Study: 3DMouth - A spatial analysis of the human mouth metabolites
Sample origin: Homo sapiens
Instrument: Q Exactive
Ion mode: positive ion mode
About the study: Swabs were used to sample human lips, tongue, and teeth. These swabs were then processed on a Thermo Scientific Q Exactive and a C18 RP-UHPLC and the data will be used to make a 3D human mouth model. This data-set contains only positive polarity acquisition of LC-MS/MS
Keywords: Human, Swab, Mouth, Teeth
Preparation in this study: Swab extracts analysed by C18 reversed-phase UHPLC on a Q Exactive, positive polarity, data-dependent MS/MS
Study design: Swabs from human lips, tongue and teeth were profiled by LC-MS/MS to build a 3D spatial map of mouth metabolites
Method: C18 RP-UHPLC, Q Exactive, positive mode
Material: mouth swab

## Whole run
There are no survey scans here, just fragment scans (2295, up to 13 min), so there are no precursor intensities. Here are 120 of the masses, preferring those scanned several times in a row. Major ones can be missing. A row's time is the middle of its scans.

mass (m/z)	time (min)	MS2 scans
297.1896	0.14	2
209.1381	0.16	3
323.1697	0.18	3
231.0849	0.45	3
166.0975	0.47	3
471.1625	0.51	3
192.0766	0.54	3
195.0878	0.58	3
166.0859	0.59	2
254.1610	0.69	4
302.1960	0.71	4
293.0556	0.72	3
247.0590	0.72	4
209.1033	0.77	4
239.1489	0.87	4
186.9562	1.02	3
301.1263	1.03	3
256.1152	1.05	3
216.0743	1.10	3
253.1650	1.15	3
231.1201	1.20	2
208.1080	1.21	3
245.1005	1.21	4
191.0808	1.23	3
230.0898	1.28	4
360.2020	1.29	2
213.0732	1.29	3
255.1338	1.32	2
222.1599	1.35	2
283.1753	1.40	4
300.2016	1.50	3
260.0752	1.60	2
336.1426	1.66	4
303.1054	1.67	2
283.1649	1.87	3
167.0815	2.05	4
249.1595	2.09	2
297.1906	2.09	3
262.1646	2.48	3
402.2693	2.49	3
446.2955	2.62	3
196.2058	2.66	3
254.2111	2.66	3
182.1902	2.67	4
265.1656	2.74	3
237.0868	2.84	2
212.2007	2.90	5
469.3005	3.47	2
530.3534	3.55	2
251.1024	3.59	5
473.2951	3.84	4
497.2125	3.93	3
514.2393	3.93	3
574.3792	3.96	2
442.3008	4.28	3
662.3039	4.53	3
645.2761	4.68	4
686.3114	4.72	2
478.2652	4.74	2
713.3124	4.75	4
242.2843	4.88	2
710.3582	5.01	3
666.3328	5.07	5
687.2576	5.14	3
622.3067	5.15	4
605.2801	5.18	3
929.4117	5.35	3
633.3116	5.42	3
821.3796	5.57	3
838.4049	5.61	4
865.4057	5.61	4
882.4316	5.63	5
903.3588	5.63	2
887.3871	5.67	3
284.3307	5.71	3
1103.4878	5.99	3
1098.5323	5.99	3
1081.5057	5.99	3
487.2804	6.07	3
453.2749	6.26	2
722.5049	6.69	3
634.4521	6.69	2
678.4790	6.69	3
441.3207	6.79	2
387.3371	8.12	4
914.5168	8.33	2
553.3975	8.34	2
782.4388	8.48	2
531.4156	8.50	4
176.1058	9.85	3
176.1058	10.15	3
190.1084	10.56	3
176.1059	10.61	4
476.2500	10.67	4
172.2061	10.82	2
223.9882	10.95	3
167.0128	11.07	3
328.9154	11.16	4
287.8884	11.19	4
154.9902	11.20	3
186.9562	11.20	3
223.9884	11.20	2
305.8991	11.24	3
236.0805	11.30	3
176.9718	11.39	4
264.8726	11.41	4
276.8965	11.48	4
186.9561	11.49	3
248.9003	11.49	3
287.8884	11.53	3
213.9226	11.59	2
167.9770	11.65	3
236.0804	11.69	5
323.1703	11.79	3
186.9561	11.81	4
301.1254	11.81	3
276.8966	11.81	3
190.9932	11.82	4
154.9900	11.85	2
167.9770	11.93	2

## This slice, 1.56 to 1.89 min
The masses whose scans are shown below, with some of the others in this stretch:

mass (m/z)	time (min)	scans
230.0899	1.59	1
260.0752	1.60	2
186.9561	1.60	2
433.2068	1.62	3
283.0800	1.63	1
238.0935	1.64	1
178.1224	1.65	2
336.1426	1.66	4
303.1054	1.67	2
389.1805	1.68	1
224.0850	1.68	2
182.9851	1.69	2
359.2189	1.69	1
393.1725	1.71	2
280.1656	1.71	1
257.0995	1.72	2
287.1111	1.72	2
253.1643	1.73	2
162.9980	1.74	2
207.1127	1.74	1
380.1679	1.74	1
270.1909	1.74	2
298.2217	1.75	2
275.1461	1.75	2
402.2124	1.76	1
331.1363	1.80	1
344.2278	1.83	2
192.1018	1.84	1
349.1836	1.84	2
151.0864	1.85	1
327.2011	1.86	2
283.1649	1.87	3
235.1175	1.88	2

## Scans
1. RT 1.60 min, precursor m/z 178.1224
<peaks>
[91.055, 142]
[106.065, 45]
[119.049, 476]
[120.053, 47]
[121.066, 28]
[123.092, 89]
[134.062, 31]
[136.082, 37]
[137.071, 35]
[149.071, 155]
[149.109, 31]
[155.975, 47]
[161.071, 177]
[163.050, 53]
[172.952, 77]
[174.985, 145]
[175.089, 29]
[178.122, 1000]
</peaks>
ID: Losses from the precursor: C3H9N to 119.049. The ion is C11H16NO+.

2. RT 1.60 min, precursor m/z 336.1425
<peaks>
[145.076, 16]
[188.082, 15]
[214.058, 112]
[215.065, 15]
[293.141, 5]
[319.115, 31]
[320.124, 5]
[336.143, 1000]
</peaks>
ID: Losses from the precursor: NH3 to 319.115. C16H19N5NaO2+; most likely C16H19N5O2 as [M+Na]+. No structure assigned. Estimated probability 0.82.

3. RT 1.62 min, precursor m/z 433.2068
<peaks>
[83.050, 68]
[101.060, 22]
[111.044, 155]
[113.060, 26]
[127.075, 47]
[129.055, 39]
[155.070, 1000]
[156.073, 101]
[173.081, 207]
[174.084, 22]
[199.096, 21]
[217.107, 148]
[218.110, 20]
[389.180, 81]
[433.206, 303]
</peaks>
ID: Tentatively 1,4,7,14,17,20-hexaoxacyclohexacosane-8,13,21,26-tetrone, O=C1CCCCC(=O)OCCOCCOC(=O)CCCCC(=O)OCCOCCO1 (C20H32O10, [M+H]+). Estimated probability 0.67. Class: Carboxylic acids and derivatives.
Candidates for C20H32O10 [M+H]+, with the chance of each: 1,4,7,14,17,20-hexaoxacyclohexacosane-8,13,21,26-tetrone, O=C1CCCCC(=O)OCCOCCOC(=O)CCCCC(=O)OCCOCCO1, p=0.67 | not listed, p=0.33

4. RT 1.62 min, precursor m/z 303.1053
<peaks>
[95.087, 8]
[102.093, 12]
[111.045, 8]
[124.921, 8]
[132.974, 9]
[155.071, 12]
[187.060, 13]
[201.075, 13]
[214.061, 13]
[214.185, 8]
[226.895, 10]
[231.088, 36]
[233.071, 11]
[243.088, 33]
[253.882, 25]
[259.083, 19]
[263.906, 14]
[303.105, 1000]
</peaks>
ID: C11H20NaO8+; most likely C11H20O8 as [M+Na]+. No structure assigned. This scan alone may not settle the call. Estimated probability 0.79.

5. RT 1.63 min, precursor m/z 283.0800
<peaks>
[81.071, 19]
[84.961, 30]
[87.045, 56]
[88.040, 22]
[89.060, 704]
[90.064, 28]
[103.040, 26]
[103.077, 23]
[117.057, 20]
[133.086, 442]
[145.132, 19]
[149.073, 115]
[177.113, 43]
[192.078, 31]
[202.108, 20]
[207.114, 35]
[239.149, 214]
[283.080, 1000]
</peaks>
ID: Fragments with one fitting formula: 89.060 C4H9O2+, 87.045 C4H7O2+. Commonly read as 89.060 (polyethylene glycol unit), though other structures fit. No confident formula. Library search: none.

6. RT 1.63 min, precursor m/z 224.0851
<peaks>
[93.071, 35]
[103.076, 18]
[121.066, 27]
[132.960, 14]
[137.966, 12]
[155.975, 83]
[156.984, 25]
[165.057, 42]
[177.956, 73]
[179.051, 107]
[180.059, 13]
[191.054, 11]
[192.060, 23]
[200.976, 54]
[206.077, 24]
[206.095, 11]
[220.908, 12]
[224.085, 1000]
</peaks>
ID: Losses from the precursor: CH4O to 192.060. Fragments with one fitting formula: 93.071 C7H9+. No confident formula. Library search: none.

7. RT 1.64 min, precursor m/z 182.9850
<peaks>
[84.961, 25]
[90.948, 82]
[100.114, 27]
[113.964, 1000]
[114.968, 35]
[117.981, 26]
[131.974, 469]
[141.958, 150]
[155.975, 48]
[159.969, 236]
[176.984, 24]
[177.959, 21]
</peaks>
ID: Likely inorganic or metal-containing ion. Estimated probability 0.80.

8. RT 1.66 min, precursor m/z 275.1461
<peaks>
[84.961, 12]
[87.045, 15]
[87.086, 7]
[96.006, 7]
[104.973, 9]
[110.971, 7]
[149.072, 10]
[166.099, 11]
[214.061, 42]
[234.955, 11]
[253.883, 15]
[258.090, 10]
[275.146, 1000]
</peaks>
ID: Tentative composition C11H24NaO6+. Another ion of the same compound would help confirm this.

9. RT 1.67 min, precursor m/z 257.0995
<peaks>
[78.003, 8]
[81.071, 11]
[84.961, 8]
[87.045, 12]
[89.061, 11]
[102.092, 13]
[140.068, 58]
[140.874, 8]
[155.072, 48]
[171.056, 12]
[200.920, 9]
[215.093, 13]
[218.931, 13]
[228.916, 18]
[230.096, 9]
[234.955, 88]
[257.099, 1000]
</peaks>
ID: The ion is C10H18NaO6+. Another ion of the same compound would help confirm this.

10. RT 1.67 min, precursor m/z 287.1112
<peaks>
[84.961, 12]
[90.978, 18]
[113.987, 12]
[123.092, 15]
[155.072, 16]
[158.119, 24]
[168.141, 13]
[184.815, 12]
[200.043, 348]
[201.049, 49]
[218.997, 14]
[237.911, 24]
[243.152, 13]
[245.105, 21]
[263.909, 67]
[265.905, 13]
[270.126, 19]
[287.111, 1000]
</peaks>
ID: C12H16N4NaO3+; most likely C12H16N4O3 as [M+Na]+. No structure assigned. Another ion of the same compound would help confirm this. Estimated probability 0.78.

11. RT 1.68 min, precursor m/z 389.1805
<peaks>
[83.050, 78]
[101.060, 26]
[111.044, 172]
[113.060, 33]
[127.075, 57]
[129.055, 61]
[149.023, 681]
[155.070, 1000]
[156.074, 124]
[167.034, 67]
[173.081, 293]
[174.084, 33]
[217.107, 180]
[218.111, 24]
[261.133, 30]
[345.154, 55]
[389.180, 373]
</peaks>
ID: Tentatively 1,4,7,14,17-pentaoxacyclotricosane-8,13,18,23-tetrone, O=C1CCCCC(=O)OCCOC(=O)CCCCC(=O)OCCOCCO1 (C18H28O9, [M+H]+). Estimated probability 0.65.
Candidates for C18H28O9 [M+H]+, with the chance of each: 1,4,7,14,17-pentaoxacyclotricosane-8,13,18,23-tetrone, O=C1CCCCC(=O)OCCOC(=O)CCCCC(=O)OCCOCCO1, p=0.65 | not listed, p=0.35

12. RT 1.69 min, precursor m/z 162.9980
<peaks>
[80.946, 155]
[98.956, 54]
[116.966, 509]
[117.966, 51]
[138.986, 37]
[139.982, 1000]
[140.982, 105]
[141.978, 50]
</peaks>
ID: Likely inorganic or metal-containing ion. Estimated probability 0.80.

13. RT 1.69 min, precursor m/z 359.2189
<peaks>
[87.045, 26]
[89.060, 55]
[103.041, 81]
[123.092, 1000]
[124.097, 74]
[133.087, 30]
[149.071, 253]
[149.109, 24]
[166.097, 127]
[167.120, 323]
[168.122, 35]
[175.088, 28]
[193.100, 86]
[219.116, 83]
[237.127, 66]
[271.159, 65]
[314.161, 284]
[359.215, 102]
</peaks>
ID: Losses from the precursor: C2H7N to 314.161. Tentative composition C18H27N6O2+. Estimated probability 0.65.

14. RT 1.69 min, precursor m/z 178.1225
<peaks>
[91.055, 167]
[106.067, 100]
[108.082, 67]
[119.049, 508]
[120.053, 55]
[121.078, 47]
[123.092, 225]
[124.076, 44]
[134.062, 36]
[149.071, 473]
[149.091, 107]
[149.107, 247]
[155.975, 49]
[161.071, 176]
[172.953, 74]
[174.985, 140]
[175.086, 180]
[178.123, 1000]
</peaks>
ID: Losses from the precursor: C3H9N to 119.049. Assigned product ions: 119.049 C8H7O+, 108.082 C7H10N+, 106.067 C7H8N+, 91.055 C7H7+. Tentative composition C11H16NO+.

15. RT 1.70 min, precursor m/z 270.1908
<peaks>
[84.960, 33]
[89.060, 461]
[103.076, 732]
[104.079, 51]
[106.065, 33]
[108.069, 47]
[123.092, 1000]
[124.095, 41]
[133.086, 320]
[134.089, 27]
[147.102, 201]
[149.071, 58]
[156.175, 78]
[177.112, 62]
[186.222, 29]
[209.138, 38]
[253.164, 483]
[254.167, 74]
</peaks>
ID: Losses from the precursor: NH3 to 253.164. The ion is C11H28NO6+. Estimated probability 1.00.

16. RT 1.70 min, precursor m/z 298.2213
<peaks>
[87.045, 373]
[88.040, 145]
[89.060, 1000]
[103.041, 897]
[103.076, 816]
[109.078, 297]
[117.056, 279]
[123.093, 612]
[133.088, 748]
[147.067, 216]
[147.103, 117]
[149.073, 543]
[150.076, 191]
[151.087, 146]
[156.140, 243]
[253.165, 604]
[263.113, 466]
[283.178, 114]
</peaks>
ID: Losses from the precursor: C2H7N to 253.165. Tentative composition C13H32NO6+. This scan alone may not settle the call. Estimated probability 0.55.

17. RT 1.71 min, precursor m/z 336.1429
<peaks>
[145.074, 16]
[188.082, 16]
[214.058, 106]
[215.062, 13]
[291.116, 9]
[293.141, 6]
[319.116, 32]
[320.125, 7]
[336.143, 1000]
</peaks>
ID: Losses from the precursor: NH3 to 319.116. Peaks explained: 319.116 C16H16N4NaO2+, 214.058 C9H9N3NaO2+. C16H19N5NaO2+; most likely C16H19N5O2 as [M+Na]+. No structure assigned. Estimated probability 0.87.

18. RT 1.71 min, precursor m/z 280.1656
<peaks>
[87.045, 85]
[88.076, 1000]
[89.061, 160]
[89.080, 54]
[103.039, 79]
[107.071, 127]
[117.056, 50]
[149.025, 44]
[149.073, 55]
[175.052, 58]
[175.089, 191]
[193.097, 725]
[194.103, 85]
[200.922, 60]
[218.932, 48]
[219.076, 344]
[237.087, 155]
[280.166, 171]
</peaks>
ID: Assigned product ions: 193.097 C10H13N2O2+, 149.073 C8H9N2O+, 107.071 C4H11O3+, 103.039 C4H7O3+, 88.076 C4H10NO+, 87.045 C4H7O2+. Tentative composition C14H22N3O3+. Estimated probability 0.52.

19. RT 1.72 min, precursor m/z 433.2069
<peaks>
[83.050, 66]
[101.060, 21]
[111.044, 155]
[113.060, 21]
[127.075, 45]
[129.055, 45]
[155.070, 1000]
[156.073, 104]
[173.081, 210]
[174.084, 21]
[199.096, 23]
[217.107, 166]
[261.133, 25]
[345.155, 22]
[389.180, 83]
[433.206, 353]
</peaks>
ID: Tentatively 1,4,7,14,17,20-hexaoxacyclohexacosane-8,13,21,26-tetrone, O=C1CCCCC(=O)OCCOCCOC(=O)CCCCC(=O)OCCOCCO1 (C20H32O10, [M+H]+). Estimated probability 0.67. Class: Carboxylic acids and derivatives.
Candidates for C20H32O10 [M+H]+, with the chance of each: 1,4,7,14,17,20-hexaoxacyclohexacosane-8,13,21,26-tetrone, O=C1CCCCC(=O)OCCOCCOC(=O)CCCCC(=O)OCCOCCO1, p=0.67 | not listed, p=0.33

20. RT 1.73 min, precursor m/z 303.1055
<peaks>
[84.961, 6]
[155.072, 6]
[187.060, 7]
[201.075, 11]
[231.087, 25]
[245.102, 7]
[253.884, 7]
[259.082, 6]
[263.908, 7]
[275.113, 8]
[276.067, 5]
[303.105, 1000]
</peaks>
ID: Losses from the precursor: CO to 275.113. Tentative composition C11H20NaO8+. This scan alone may not settle the call. Estimated probability 0.72.

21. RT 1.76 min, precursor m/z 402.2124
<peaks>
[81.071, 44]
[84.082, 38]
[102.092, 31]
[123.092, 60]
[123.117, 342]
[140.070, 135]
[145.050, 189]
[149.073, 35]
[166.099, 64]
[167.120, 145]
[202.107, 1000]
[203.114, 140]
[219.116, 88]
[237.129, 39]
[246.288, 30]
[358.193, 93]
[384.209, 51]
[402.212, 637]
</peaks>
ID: C19H32NO8+; most likely C19H31NO8 as [M+H]+. No structure assigned. Estimated probability 0.89. Class: Carboxylic acids and derivatives. This scan alone may not settle the call.
Candidates for C19H31NO8 [M+H]+, with the chance of each: CC1(C)CC(OC(=O)CCC(=O)O)CC(C)(C)N1CCOC(=O)CCC(=O)O (in silico), p=0.18 | not listed, p=0.82

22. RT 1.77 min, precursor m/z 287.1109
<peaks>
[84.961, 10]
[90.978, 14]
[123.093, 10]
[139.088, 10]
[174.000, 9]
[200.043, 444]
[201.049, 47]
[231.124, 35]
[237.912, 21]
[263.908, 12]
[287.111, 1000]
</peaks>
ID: C12H16N4NaO3+; most likely C12H16N4O3 as [M+Na]+. No structure assigned. Another ion of the same compound would help confirm this. Estimated probability 0.79.

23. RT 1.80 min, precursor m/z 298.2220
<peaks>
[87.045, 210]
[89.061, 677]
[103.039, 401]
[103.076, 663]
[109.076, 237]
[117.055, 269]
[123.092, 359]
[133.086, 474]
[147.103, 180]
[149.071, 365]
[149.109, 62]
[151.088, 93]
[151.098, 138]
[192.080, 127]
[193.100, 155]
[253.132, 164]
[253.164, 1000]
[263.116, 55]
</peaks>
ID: Losses from the precursor: C2H7N to 253.164. Assigned ions: 253.164 C11H25O6+, 103.076 C5H11O2+, 103.039 C4H7O3+, 89.061 C4H9O2+. Tentative composition C13H32NO6+. Estimated probability 0.57.

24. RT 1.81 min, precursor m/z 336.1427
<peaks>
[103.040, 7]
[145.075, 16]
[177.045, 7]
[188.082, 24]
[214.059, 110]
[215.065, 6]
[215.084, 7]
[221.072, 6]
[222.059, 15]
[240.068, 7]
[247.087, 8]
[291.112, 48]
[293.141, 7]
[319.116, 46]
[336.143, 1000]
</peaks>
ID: Losses from the precursor: NH3 to 319.116. Tentative composition C16H19N5NaO2+. This scan alone may not settle the call. Estimated probability 0.54.

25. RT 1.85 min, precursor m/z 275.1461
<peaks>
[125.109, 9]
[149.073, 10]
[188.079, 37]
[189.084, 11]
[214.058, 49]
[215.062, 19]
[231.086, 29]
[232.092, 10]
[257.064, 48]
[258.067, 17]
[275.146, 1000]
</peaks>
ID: The ion is C11H24NaO6+. Another ion of the same compound would help confirm this.

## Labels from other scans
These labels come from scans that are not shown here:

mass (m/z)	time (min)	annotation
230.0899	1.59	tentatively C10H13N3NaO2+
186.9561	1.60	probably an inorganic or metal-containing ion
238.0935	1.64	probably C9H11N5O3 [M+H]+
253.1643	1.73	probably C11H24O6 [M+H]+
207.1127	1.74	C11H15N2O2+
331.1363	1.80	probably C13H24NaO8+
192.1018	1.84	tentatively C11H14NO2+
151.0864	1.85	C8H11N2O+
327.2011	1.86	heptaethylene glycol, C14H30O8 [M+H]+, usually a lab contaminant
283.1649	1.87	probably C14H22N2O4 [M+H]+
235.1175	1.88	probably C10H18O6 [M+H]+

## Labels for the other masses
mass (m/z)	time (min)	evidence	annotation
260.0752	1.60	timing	probably [M+Na]+ of the molecule that gives 238.0935 (C9H11N5O3)
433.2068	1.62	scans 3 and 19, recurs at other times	tentatively 1,4,7,14,17,20-hexaoxacyclohexacosane-8,13,21,26-tetrone, C20H32O10 [M+H]+, usually a lab contaminant (perhaps background, or a peak's tail)
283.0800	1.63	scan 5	no label
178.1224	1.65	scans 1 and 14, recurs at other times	probably C11H16NO+ (perhaps background, or a peak's tail)
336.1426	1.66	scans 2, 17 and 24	probably C16H19N5O2 [M+Na]+
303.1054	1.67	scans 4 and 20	probably C11H20O8 [M+Na]+
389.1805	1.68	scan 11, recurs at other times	tentatively 1,4,7,14,17-pentaoxacyclotricosane-8,13,18,23-tetrone, C18H28O9 [M+H]+, usually a lab contaminant (perhaps background, or a peak's tail)
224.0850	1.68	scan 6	no label
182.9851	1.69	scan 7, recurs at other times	probably an inorganic or metal-containing ion (perhaps background, or a peak's tail)
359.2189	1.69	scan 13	tentatively C18H27N6O2+
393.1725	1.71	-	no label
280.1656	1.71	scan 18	tentatively C14H22N3O3+
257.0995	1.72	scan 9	probably C10H18NaO6+
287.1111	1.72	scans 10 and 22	probably C12H16N4O3 [M+Na]+
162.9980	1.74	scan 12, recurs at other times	probably an inorganic or metal-containing ion (perhaps background, or a peak's tail)
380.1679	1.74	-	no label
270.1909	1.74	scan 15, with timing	probably [M+NH4]+ of the molecule that gives 253.1643 (C11H24O6)
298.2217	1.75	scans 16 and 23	tentatively C13H32NO6+, in a PEG-type series, so probably a contaminant
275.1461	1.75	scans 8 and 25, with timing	probably [M+Na]+ of the molecule that gives 253.1643 (C11H24O6)
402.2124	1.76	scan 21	probably C19H31NO8 [M+H]+
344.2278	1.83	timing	probably [M+NH4]+ of the molecule that gives 327.2011 (heptaethylene glycol), usually a lab contaminant
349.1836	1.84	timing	probably [M+Na]+ of the molecule that gives 327.2011 (heptaethylene glycol), usually a lab contaminant

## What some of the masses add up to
- At 1.64 min, 2 masses probably come from one molecule, C9H11N5O3: 238.0935 [M+H]+ and 260.0752 [M+Na]+.
- At 1.73 min, 3 masses probably come from one molecule, C11H24O6: 253.1643 [M+H]+, 275.1461 [M+Na]+ and 270.1909 [M+NH4]+.
- At 1.86 min, 3 masses probably come from one molecule, heptaethylene glycol (C14H30O8), usually a lab contaminant: 327.2011 [M+H]+, 349.1836 [M+Na]+ and 344.2278 [M+NH4]+.